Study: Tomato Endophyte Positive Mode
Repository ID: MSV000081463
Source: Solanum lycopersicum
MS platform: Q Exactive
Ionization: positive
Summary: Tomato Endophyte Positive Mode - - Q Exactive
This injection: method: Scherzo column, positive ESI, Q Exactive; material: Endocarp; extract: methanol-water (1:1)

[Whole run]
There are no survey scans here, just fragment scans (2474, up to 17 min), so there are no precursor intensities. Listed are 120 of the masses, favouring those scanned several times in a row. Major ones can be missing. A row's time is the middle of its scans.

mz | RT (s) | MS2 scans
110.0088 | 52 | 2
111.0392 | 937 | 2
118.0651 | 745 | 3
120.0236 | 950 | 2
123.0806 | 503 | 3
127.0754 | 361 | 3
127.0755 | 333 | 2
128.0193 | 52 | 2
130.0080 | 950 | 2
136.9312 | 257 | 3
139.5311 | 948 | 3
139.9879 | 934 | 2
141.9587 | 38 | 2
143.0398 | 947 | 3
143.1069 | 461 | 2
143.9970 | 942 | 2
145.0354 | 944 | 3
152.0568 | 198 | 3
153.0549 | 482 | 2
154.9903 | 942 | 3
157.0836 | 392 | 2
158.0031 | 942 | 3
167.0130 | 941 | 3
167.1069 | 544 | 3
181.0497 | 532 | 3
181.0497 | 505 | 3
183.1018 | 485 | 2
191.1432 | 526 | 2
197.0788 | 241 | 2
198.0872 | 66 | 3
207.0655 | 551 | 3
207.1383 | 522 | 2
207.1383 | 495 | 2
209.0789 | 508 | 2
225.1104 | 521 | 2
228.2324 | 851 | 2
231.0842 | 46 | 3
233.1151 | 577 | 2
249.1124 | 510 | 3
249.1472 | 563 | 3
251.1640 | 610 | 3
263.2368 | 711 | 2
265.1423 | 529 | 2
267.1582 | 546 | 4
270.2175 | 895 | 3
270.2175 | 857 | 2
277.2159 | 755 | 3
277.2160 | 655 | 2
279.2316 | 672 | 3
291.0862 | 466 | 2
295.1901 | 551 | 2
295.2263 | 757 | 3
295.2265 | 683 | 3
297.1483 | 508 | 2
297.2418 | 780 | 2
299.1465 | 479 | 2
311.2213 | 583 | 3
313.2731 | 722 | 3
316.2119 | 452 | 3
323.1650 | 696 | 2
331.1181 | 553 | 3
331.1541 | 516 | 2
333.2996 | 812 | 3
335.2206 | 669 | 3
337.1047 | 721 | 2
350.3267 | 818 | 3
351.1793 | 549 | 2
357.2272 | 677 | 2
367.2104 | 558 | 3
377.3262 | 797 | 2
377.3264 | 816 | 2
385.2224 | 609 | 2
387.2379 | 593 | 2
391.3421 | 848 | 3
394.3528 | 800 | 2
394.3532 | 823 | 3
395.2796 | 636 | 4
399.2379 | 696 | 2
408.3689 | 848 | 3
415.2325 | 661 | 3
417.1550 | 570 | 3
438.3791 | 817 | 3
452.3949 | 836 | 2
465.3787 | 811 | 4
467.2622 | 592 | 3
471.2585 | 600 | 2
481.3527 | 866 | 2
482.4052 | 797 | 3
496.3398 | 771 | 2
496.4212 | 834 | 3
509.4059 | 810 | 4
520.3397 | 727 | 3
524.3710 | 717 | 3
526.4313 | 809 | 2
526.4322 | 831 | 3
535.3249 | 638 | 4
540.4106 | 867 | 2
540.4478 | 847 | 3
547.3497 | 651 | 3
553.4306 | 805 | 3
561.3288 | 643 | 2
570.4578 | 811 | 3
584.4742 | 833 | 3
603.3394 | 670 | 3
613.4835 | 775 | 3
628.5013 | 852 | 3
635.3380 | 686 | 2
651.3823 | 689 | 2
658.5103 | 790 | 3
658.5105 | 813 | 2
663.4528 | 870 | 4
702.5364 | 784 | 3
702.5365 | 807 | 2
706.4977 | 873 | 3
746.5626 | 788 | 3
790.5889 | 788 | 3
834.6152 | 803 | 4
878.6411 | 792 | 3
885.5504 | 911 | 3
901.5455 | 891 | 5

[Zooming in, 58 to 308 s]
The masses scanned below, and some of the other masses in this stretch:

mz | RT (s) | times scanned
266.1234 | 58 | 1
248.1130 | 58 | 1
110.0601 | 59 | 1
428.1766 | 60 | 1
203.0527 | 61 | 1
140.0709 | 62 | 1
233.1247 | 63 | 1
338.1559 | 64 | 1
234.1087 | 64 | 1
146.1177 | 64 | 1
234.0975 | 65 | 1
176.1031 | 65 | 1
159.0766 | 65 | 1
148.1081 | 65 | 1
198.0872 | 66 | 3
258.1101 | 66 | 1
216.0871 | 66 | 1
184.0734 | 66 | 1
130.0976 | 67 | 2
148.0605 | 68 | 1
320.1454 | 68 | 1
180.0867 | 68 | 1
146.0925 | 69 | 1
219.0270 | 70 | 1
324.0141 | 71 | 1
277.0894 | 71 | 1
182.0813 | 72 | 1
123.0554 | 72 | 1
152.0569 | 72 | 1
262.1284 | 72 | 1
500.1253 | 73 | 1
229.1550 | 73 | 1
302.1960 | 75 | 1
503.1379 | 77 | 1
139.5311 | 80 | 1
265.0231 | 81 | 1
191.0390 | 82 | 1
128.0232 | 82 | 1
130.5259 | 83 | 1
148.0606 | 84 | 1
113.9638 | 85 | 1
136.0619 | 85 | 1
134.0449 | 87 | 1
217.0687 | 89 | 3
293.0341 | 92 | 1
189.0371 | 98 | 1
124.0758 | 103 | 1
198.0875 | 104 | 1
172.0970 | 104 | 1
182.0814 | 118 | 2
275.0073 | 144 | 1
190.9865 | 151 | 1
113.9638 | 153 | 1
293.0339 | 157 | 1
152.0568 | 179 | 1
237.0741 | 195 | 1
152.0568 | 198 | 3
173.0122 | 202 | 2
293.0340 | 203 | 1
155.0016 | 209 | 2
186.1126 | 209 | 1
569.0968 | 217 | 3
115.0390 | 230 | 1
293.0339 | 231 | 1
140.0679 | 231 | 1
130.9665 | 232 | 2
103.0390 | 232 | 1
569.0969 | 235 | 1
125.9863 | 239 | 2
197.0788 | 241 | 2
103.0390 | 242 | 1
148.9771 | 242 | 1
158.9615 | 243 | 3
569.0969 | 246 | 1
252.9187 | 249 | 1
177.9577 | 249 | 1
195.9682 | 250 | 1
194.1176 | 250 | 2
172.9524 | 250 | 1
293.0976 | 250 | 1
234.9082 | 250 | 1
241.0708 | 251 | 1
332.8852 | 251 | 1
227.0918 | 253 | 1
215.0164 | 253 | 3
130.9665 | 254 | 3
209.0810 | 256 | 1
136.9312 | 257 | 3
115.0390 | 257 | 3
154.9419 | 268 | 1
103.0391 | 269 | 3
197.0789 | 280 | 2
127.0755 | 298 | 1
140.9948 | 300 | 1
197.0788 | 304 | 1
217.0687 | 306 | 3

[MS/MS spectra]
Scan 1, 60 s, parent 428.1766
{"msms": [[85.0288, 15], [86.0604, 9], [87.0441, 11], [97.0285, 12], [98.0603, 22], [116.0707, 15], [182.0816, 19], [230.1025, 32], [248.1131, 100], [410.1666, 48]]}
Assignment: Likely formula C16H29NO12 ([M+H]+, ion C16H30NO12+). (p = 0.94).
Chance of each structure for C16H29NO12 [M+H]+:
- O=C(O)CCCNCC1(O)OCC(O)C(OC2OC(CO)C(O)C(O)C2O)C1O (in silico): 6%
- O=C(O)CCCNCC1(O)OC(CO)C(OC2OC(CO)C(O)C(O)C2O)C1O (in silico): 4%
- not listed: 90%

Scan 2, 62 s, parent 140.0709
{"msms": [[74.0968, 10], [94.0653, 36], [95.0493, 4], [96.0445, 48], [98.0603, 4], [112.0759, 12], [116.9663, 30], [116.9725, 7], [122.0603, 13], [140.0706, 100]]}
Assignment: Peaks explained: 96.0445 C5H6NO+, 94.0653 C6H8N+. The ion is C7H10NO2+. (p = 0.99)

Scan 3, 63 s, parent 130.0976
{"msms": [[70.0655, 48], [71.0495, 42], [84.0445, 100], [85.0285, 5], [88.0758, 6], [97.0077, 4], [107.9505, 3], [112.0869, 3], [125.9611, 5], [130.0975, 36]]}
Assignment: The ion is C5H12N3O+. Possibly formed in the source. (p = 0.99)

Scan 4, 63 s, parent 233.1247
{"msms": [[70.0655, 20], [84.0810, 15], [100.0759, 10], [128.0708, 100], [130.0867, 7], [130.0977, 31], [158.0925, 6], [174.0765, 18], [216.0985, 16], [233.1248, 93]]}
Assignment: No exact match. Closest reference: Octopine, CC(NC(CCCN=C(N)N)C(=O)O)C(=O)O ([M+H]+ 247.1401), shifted by -14.0157 (-CH2). That gives C8H16N4O4 ([M+H]+). Most simply one CH2 fewer (demethylated form or lower homolog), position undetermined. Treat the relationship as a lead only.

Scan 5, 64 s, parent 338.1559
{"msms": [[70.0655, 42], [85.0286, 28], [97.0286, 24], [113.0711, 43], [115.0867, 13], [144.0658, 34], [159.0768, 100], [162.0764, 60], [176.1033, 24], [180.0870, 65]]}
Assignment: Likely formula C12H23N3O8 ([M+H]+, ion C12H24N3O8+). (p = 0.98). Class: Carboxylic acids and derivatives.
Chance of each structure for C12H23N3O8 [M+H]+:
- NC(=O)NCCCC(NC1OC(CO)C(O)C(O)C1O)C(=O)O: 18%
- NC(CCCNC(=O)NC1OC(CO)C(O)C(O)C1O)C(=O)O (in silico): 9%
- not listed: 73%

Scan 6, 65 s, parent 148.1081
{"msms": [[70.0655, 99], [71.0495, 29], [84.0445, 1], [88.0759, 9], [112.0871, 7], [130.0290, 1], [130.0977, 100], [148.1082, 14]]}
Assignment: Fragments: 130.0977 C5H12N3O+, 70.0655 C4H8N+. [M+H]+ of C5H13N3O2, probably 2-(4,4-dihydroxybutyl)guanidine, NC(N)=NCCCC(O)O. (p = 0.72). Class: Organonitrogen compounds.
Chance of each structure for C5H13N3O2 [M+H]+:
- 2-(4,4-dihydroxybutyl)guanidine, NC(N)=NCCCC(O)O: 72%
- not listed: 28%

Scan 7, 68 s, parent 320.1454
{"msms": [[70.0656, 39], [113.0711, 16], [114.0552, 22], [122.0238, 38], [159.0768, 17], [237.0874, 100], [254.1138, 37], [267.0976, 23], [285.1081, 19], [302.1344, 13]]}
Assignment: The ion is C12H22N3O7+. (p = 0.99)

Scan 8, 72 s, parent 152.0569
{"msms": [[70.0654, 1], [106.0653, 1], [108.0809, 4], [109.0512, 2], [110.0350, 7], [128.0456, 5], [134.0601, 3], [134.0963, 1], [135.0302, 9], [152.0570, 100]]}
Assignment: The ion is C5H6N5O+. (p = 1.00) Class: Imidazopyrimidines.

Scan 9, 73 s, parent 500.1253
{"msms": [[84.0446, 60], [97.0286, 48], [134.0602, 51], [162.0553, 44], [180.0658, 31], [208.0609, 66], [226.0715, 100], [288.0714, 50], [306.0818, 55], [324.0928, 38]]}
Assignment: Assigned product ions: 306.0818 C11H16NO9+, 288.0714 C11H14NO8+, 226.0715 C10H12NO5+, 208.0609 C10H10NO4+, 134.0602 C8H8NO+, 84.0446 C4H6NO+. The ion is C17H26NO16+. (p = 0.99) Class: Carboxylic acids and derivatives.

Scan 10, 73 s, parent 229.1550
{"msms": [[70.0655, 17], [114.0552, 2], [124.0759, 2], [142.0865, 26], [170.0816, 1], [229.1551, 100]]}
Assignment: Fragment formulas: 142.0865 C7H12NO2+, 70.0655 C4H8N+. Likely formula C11H20N2O3 ([M+H]+, ion C11H21N2O3+). (p = 0.92) Class: Carboxylic acids and derivatives.

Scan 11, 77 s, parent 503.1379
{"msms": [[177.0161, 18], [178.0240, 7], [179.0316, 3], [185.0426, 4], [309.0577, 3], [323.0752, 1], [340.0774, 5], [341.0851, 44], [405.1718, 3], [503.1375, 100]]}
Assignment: Peaks explained: 341.0851 C13H18NaO9+, 185.0426 C6H10NaO5+, 177.0161 C7H6NaO4+. Likely formula C19H28O14 ([M+Na]+, ion C19H28NaO14+). (p = 0.99). Class: Organooxygen compounds.
Chance of each structure for C19H28O14 [M+Na]+:
- COc1cc(O)cc(OC2OC(CO)C(O)C(O)C2O)c1OC1OC(CO)C(O)C(O)C1O (in silico): 11%
- COc1c(OC2OC(CO)C(O)C(O)C2O)ccc(OC2OC(CO)C(O)C(O)C2O)c1O (in silico): 4%
- COc1cc(OC2OC(CO)C(O)C(O)C2O)cc(O)c1OC1OC(CO)C(O)C(O)C1O (in silico): 4%
- not listed: 81%

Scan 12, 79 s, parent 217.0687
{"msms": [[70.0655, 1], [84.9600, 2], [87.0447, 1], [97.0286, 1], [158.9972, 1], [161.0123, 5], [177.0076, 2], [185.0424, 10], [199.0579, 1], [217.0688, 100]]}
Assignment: Likely formula C7H14O6 ([M+Na]+, ion C7H14NaO6+). (p = 0.97). Class: Organooxygen compounds.
Chance of each structure for C7H14O6 [M+Na]+:
- Methyl beta-galactoside, COC1OC(CO)C(O)C(O)C1O: 10%
- Methyl alpha-glucofuranoside, COC1OC(C(O)CO)C(O)C1O: 6%
- 3-O-Methyl-Beta-Glucopyranose, COC1C(O)C(O)OC(CO)C1O: 4%
- not listed: 80%

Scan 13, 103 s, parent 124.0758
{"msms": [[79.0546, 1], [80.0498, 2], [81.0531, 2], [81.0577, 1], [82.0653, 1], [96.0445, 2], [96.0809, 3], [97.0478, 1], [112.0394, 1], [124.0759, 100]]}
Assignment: The ion is C7H10NO+. (p = 1.00)

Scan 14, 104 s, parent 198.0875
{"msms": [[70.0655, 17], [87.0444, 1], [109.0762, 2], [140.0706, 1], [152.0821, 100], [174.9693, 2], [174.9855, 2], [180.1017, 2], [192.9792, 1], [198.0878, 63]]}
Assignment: Assigned product ions: 152.0821 C7H10N3O+, 70.0655 C4H8N+. Likely formula C8H11N3O3 ([M+H]+, ion C8H12N3O3+). (p = 0.95). Class: Carboxylic acids and derivatives.
Chance of each structure for C8H11N3O3 [M+H]+:
- N-Acetylhistidine, CC(=O)NC(Cc1cnc[nH]1)C(=O)O: 15%
- not listed: 85%

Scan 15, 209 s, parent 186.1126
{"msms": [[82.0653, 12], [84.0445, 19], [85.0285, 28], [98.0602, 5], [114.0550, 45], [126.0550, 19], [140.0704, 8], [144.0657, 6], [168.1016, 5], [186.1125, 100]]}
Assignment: Assigned ions: 126.0550 C6H8NO2+, 114.0550 C5H8NO2+, 85.0285 C4H5O2+, 84.0445 C4H6NO+. The ion is C9H16NO3+. (p = 1.00)

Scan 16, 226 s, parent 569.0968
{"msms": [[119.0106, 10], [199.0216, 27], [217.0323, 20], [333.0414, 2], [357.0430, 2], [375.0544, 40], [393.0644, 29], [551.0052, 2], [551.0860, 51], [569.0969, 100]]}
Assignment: [M+Na]+ of C18H26O19; a weak lead is Trigalacturonic acid, O=C(O)C1OC(OC2C(C(=O)O)OC(OC3C(C(=O)O)OC(O)C(O)C3O)C(O)C2O)C(O)C(O)C1O or something close to it. (p = 0.65)

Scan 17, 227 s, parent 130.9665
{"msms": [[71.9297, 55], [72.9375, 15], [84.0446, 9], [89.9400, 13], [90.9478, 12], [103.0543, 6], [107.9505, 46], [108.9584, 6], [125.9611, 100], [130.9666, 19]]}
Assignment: Likely inorganic or metal-containing ion. (p = 0.80)

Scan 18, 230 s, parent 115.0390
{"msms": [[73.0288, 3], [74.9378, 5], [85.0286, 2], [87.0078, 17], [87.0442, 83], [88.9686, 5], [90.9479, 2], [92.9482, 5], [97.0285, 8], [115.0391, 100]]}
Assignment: Likely formula C5H6O3 ([M+H]+, ion C5H7O3+). (p = 0.88).
Chance of each structure for C5H6O3 [M+H]+:
- 2,3-dihydro-1,4-dioxepin-5-one, O=C1C=COCCO1: 10%
- 2H-pyran-4,5-diol, OC1=CCOC=C1O: 3%
- not listed: 87%

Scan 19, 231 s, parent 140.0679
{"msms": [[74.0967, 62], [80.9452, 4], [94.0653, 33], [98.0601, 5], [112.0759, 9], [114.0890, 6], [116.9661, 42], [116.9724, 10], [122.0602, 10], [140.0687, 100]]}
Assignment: Likely inorganic or metal-containing ion. This scan alone may not settle the call. (p = 0.76)

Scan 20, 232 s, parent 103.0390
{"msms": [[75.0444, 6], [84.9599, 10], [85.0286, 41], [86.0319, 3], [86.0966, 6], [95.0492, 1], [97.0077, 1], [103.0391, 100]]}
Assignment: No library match. Formula: undetermined. Neutral losses: H2O to 85.0286, CO to 75.0444. Low-mass fragments fit 85.0286 C4H5O2+, 75.0444 C3H7O2+.

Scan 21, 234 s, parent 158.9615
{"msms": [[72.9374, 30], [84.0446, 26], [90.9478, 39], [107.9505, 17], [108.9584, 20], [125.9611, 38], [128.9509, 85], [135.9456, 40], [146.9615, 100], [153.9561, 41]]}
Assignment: Likely salt cluster ion. (p = 0.80)

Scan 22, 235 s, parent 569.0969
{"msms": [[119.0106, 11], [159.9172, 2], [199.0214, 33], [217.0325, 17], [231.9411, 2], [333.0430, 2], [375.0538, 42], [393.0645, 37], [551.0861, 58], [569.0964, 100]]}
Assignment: [M+Na]+ of C18H26O19; a weak lead is Trigalacturonic acid, O=C(O)C1OC(OC2C(C(=O)O)OC(OC3C(C(=O)O)OC(O)C(O)C3O)C(O)C2O)C(O)C(O)C1O or something close to it. (p = 0.65)

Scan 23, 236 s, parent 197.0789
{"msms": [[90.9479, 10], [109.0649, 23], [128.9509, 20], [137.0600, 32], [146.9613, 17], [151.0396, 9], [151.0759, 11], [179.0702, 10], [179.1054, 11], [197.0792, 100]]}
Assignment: Ion formula probably C8H14NaO4+.

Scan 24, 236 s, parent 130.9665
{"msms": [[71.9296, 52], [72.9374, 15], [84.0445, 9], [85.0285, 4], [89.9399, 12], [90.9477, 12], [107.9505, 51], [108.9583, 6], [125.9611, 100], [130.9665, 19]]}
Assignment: Likely inorganic or metal-containing ion. (p = 0.80)

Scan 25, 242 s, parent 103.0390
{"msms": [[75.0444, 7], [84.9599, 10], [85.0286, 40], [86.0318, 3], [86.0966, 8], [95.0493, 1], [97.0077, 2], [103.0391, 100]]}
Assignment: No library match. Formula: undetermined. Neutral losses: H2O to 85.0286, CO to 75.0444. Low-mass fragments fit 85.0286 C4H5O2+, 75.0444 C3H7O2+.

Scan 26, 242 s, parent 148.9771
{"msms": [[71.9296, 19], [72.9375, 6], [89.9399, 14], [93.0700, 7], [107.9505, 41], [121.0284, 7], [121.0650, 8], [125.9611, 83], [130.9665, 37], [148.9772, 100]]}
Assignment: Likely iron adduct ion: FeC2H7NO3+. (p = 0.97)

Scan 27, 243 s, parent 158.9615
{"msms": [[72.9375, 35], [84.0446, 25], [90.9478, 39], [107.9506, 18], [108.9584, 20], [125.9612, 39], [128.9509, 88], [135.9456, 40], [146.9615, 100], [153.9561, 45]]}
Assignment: Likely salt cluster ion. (p = 0.80)

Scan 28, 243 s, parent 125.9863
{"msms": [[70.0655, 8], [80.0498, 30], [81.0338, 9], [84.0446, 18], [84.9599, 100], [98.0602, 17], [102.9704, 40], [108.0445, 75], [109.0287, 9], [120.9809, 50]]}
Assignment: Likely calcium adduct ion: CaC3H4NO2+. (p = 0.65)

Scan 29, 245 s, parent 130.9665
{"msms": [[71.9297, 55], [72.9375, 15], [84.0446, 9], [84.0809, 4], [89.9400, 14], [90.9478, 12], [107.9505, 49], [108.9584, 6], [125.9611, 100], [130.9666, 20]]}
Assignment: Likely inorganic or metal-containing ion. (p = 0.80)

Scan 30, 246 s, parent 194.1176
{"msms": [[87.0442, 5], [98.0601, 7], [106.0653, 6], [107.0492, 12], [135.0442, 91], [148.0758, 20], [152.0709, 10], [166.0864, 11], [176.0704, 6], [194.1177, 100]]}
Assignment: Likely formula C11H15NO2 ([M+H]+, ion C11H16NO2+). (p = 0.84).
Chance of each structure:
- isoproterenol, CC(C)NCC(O)c1ccc(O)c(O)c1 as [M+H-H2O]+: 5%
- 2-phenyl-2-(propylamino)acetic acid, CCCNC(C(=O)O)c1ccccc1 as [M+H]+: 5%
- 2-phenyl-2-(propan-2-ylamino)acetic acid, CC(C)NC(C(=O)O)c1ccccc1 as [M+H]+: 3%
- not listed: 87%

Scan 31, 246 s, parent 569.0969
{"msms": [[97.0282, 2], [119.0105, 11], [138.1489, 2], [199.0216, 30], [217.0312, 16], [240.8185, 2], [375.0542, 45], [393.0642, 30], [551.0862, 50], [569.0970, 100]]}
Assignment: [M+Na]+ of C18H26O19; a weak lead is Trigalacturonic acid, O=C(O)C1OC(OC2C(C(=O)O)OC(OC3C(C(=O)O)OC(O)C(O)C3O)C(O)C2O)C(O)C(O)C1O or something close to it. (p = 0.65)

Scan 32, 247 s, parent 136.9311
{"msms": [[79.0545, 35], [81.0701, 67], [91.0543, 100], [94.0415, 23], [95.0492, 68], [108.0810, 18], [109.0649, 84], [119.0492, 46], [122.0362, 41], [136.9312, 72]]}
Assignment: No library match. Formula: undetermined.

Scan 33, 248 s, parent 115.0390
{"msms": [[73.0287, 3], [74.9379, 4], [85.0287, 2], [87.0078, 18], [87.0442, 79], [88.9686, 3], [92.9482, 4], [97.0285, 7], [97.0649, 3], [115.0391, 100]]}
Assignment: Likely formula C5H6O3 ([M+H]+, ion C5H7O3+). (p = 0.89).
Chance of each structure for C5H6O3 [M+H]+:
- 2,3-dihydro-1,4-dioxepin-5-one, O=C1C=COCCO1: 10%
- 2H-pyran-4,5-diol, OC1=CCOC=C1O: 3%
- not listed: 87%

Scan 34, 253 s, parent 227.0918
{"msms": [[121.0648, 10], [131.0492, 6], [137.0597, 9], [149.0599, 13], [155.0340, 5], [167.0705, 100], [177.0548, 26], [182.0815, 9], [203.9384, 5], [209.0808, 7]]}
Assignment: Likely formula C11H14O5 ([M+H]+, ion C11H15O5+). (p = 0.95)

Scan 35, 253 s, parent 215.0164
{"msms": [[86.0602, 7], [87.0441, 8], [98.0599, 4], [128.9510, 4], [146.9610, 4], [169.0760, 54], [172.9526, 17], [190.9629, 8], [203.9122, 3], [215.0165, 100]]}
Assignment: Ion formula probably C6H8NaO7+. This scan alone may not settle the call.

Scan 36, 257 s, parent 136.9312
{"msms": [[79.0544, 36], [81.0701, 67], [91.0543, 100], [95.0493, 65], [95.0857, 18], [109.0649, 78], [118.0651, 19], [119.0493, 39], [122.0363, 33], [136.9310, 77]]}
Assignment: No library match. Formula: undetermined.

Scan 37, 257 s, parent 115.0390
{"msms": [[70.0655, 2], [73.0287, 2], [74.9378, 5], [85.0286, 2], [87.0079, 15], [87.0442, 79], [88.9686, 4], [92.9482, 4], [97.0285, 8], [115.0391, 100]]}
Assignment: Likely formula C5H6O3 ([M+H]+, ion C5H7O3+). (p = 0.89).
Chance of each structure for C5H6O3 [M+H]+:
- 2,3-dihydro-1,4-dioxepin-5-one, O=C1C=COCCO1: 10%
- 2H-pyran-4,5-diol, OC1=CCOC=C1O: 3%
- not listed: 87%

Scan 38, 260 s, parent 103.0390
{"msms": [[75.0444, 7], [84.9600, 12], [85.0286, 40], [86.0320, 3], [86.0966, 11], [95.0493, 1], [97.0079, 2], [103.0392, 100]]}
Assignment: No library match. Formula: undetermined. Neutral losses: H2O to 85.0286, CO to 75.0444. Low-mass fragments fit 85.0286 C4H5O2+, 75.0444 C3H7O2+.

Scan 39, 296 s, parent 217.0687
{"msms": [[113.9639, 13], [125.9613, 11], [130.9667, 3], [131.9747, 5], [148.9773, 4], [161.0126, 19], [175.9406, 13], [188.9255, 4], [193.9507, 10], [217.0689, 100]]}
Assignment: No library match. Formula: undetermined.

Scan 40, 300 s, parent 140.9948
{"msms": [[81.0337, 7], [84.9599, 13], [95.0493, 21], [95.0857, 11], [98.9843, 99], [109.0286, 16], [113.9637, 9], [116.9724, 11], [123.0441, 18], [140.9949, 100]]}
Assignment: Likely formula C2H5O5P ([M+H]+, ion C2H6O5P+). (p = 0.79).
Chance of each structure for C2H5O5P [M+H]+:
- Acetyl phosphate, CC(=O)OP(=O)(O)O: 47%
- Phosphonoacetate, O=C(O)CP(=O)(O)O: 8%
- oxiran-2-yl dihydrogen phosphate, O=P(O)(O)OC1CO1: 5%
- not listed: 40%

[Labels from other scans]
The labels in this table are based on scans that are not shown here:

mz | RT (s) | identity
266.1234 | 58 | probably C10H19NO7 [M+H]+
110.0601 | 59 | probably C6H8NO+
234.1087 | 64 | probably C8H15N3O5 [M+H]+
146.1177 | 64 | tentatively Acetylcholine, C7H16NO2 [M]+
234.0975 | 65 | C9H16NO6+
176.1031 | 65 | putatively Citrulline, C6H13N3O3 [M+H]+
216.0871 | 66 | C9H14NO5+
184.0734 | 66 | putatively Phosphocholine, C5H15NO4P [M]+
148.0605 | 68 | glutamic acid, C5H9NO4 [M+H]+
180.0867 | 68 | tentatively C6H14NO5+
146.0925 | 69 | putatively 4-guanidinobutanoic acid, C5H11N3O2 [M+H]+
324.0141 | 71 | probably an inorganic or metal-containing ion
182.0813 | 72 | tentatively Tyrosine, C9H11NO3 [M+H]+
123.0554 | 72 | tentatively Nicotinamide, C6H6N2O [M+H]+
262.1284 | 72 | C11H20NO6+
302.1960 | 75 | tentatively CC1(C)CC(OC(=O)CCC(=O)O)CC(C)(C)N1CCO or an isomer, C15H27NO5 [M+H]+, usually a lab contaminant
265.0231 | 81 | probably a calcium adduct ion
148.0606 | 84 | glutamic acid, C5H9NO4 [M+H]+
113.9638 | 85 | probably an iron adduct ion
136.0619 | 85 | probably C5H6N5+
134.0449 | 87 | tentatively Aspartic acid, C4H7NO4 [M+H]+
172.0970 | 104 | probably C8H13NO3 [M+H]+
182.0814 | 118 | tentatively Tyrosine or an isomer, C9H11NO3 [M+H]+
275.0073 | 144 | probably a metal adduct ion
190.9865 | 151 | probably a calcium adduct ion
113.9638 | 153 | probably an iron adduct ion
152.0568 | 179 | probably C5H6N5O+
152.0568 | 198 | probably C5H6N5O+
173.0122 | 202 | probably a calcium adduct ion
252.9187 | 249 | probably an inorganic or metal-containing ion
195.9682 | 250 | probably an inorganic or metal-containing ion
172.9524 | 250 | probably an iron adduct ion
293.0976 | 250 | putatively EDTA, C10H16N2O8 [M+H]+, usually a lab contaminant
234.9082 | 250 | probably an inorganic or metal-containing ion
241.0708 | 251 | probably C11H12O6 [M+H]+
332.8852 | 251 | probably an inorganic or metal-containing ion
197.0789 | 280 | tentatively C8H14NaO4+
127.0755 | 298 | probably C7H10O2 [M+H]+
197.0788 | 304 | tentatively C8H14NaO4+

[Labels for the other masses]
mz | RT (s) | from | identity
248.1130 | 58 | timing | probably [M+H-H2O]+ of the molecule that gives 266.1234 (C10H19NO7)
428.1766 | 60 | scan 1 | probably C16H29NO12 [M+H]+
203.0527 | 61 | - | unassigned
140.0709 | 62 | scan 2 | C7H10NO2+
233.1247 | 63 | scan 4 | probably C8H16N4O4 [M+H]+
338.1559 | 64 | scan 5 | probably C12H23N3O8 [M+H]+
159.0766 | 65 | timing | probably [M+H-NH3]+ of the molecule that gives 176.1031 (putatively Citrulline)
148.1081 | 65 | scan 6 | likely 2-(4,4-dihydroxybutyl)guanidine, C5H13N3O2 [M+H]+
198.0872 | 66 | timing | probably [M+H-2H2O]+ of the molecule that gives 234.1087 (C8H15N3O5)
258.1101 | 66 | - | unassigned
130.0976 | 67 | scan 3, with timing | probably [M+H-H2O]+ of the molecule that gives 148.1081 (likely 2-(4,4-dihydroxybutyl)guanidine)
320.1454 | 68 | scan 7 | C12H22N3O7+
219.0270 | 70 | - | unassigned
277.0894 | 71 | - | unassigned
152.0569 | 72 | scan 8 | C5H6N5O+
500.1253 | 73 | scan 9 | C17H26NO16+
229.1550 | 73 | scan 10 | probably C11H20N2O3 [M+H]+
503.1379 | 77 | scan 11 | probably C19H28O14 [M+Na]+
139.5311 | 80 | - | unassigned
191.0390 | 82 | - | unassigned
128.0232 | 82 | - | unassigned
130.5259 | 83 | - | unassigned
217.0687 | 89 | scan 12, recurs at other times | probably C7H14O6 [M+Na]+ (perhaps background, or a peak's tail)
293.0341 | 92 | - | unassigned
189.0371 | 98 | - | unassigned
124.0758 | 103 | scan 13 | C7H10NO+
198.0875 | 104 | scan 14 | probably C8H11N3O3 [M+H]+
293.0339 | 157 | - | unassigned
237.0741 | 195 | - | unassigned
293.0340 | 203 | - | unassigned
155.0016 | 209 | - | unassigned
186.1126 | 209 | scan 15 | C9H16NO3+
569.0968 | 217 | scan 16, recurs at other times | tentatively Trigalacturonic acid or an isomer, C18H26O19 [M+Na]+ (perhaps background, or a peak's tail)
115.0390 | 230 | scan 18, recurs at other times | probably C5H6O3 [M+H]+ (perhaps background, or a peak's tail)
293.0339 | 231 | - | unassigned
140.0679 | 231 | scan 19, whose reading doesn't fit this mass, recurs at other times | unassigned (perhaps background, or a peak's tail)
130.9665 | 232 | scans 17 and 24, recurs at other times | probably an inorganic or metal-containing ion (perhaps background, or a peak's tail)
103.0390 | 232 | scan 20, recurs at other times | unassigned (perhaps background, or a peak's tail)
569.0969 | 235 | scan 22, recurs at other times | tentatively Trigalacturonic acid or an isomer, C18H26O19 [M+Na]+ (perhaps background, or a peak's tail)
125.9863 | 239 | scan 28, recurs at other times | probably a calcium adduct ion (perhaps background, or a peak's tail)
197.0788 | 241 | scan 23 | tentatively C8H14NaO4+
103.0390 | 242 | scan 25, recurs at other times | unassigned (perhaps background, or a peak's tail)
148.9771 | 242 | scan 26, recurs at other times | probably an iron adduct ion (perhaps background, or a peak's tail)
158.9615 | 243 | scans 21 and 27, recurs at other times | probably a salt cluster ion (perhaps background, or a peak's tail)
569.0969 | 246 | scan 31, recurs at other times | tentatively Trigalacturonic acid or an isomer, C18H26O19 [M+Na]+ (perhaps background, or a peak's tail)
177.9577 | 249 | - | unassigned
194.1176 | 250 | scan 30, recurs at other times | probably C11H15NO2 [M+H]+ (perhaps background, or a peak's tail)
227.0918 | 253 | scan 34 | probably C11H14O5 [M+H]+
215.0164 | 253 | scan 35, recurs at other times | tentatively C6H8NaO7+ (perhaps background, or a peak's tail)
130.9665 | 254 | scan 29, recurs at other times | probably an inorganic or metal-containing ion (perhaps background, or a peak's tail)
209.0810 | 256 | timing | probably [M+H-H2O]+ of the molecule that gives 227.0918 (C11H14O5)
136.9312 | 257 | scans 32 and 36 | unassigned
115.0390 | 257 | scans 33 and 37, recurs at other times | probably C5H6O3 [M+H]+ (perhaps background, or a peak's tail)
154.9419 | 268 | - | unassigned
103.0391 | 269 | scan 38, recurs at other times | unassigned (perhaps background, or a peak's tail)
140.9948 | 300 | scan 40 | probably C2H5O5P [M+H]+
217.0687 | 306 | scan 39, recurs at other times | unassigned (perhaps background, or a peak's tail)

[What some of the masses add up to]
- At 58 s, 2 masses probably come from one molecule, C10H19NO7: 266.1234 [M+H]+ and 248.1130 [M+H-H2O]+.
- At 64 s, 2 masses probably come from one molecule, C8H15N3O5: 234.1087 [M+H]+ and 198.0872 [M+H-2H2O]+.
- At 65 s, 2 masses probably come from one molecule, putatively Citrulline (C6H13N3O3): 176.1031 [M+H]+ and 159.0766 [M+H-NH3]+.
- At 65 s, 2 masses probably come from one molecule, likely 2-(4,4-dihydroxybutyl)guanidine (C5H13N3O2): 148.1081 [M+H]+ and 130.0976 [M+H-H2O]+.
- At 253 s, 2 masses probably come from one molecule, C11H14O5: 227.0918 [M+H]+ and 209.0810 [M+H-H2O]+.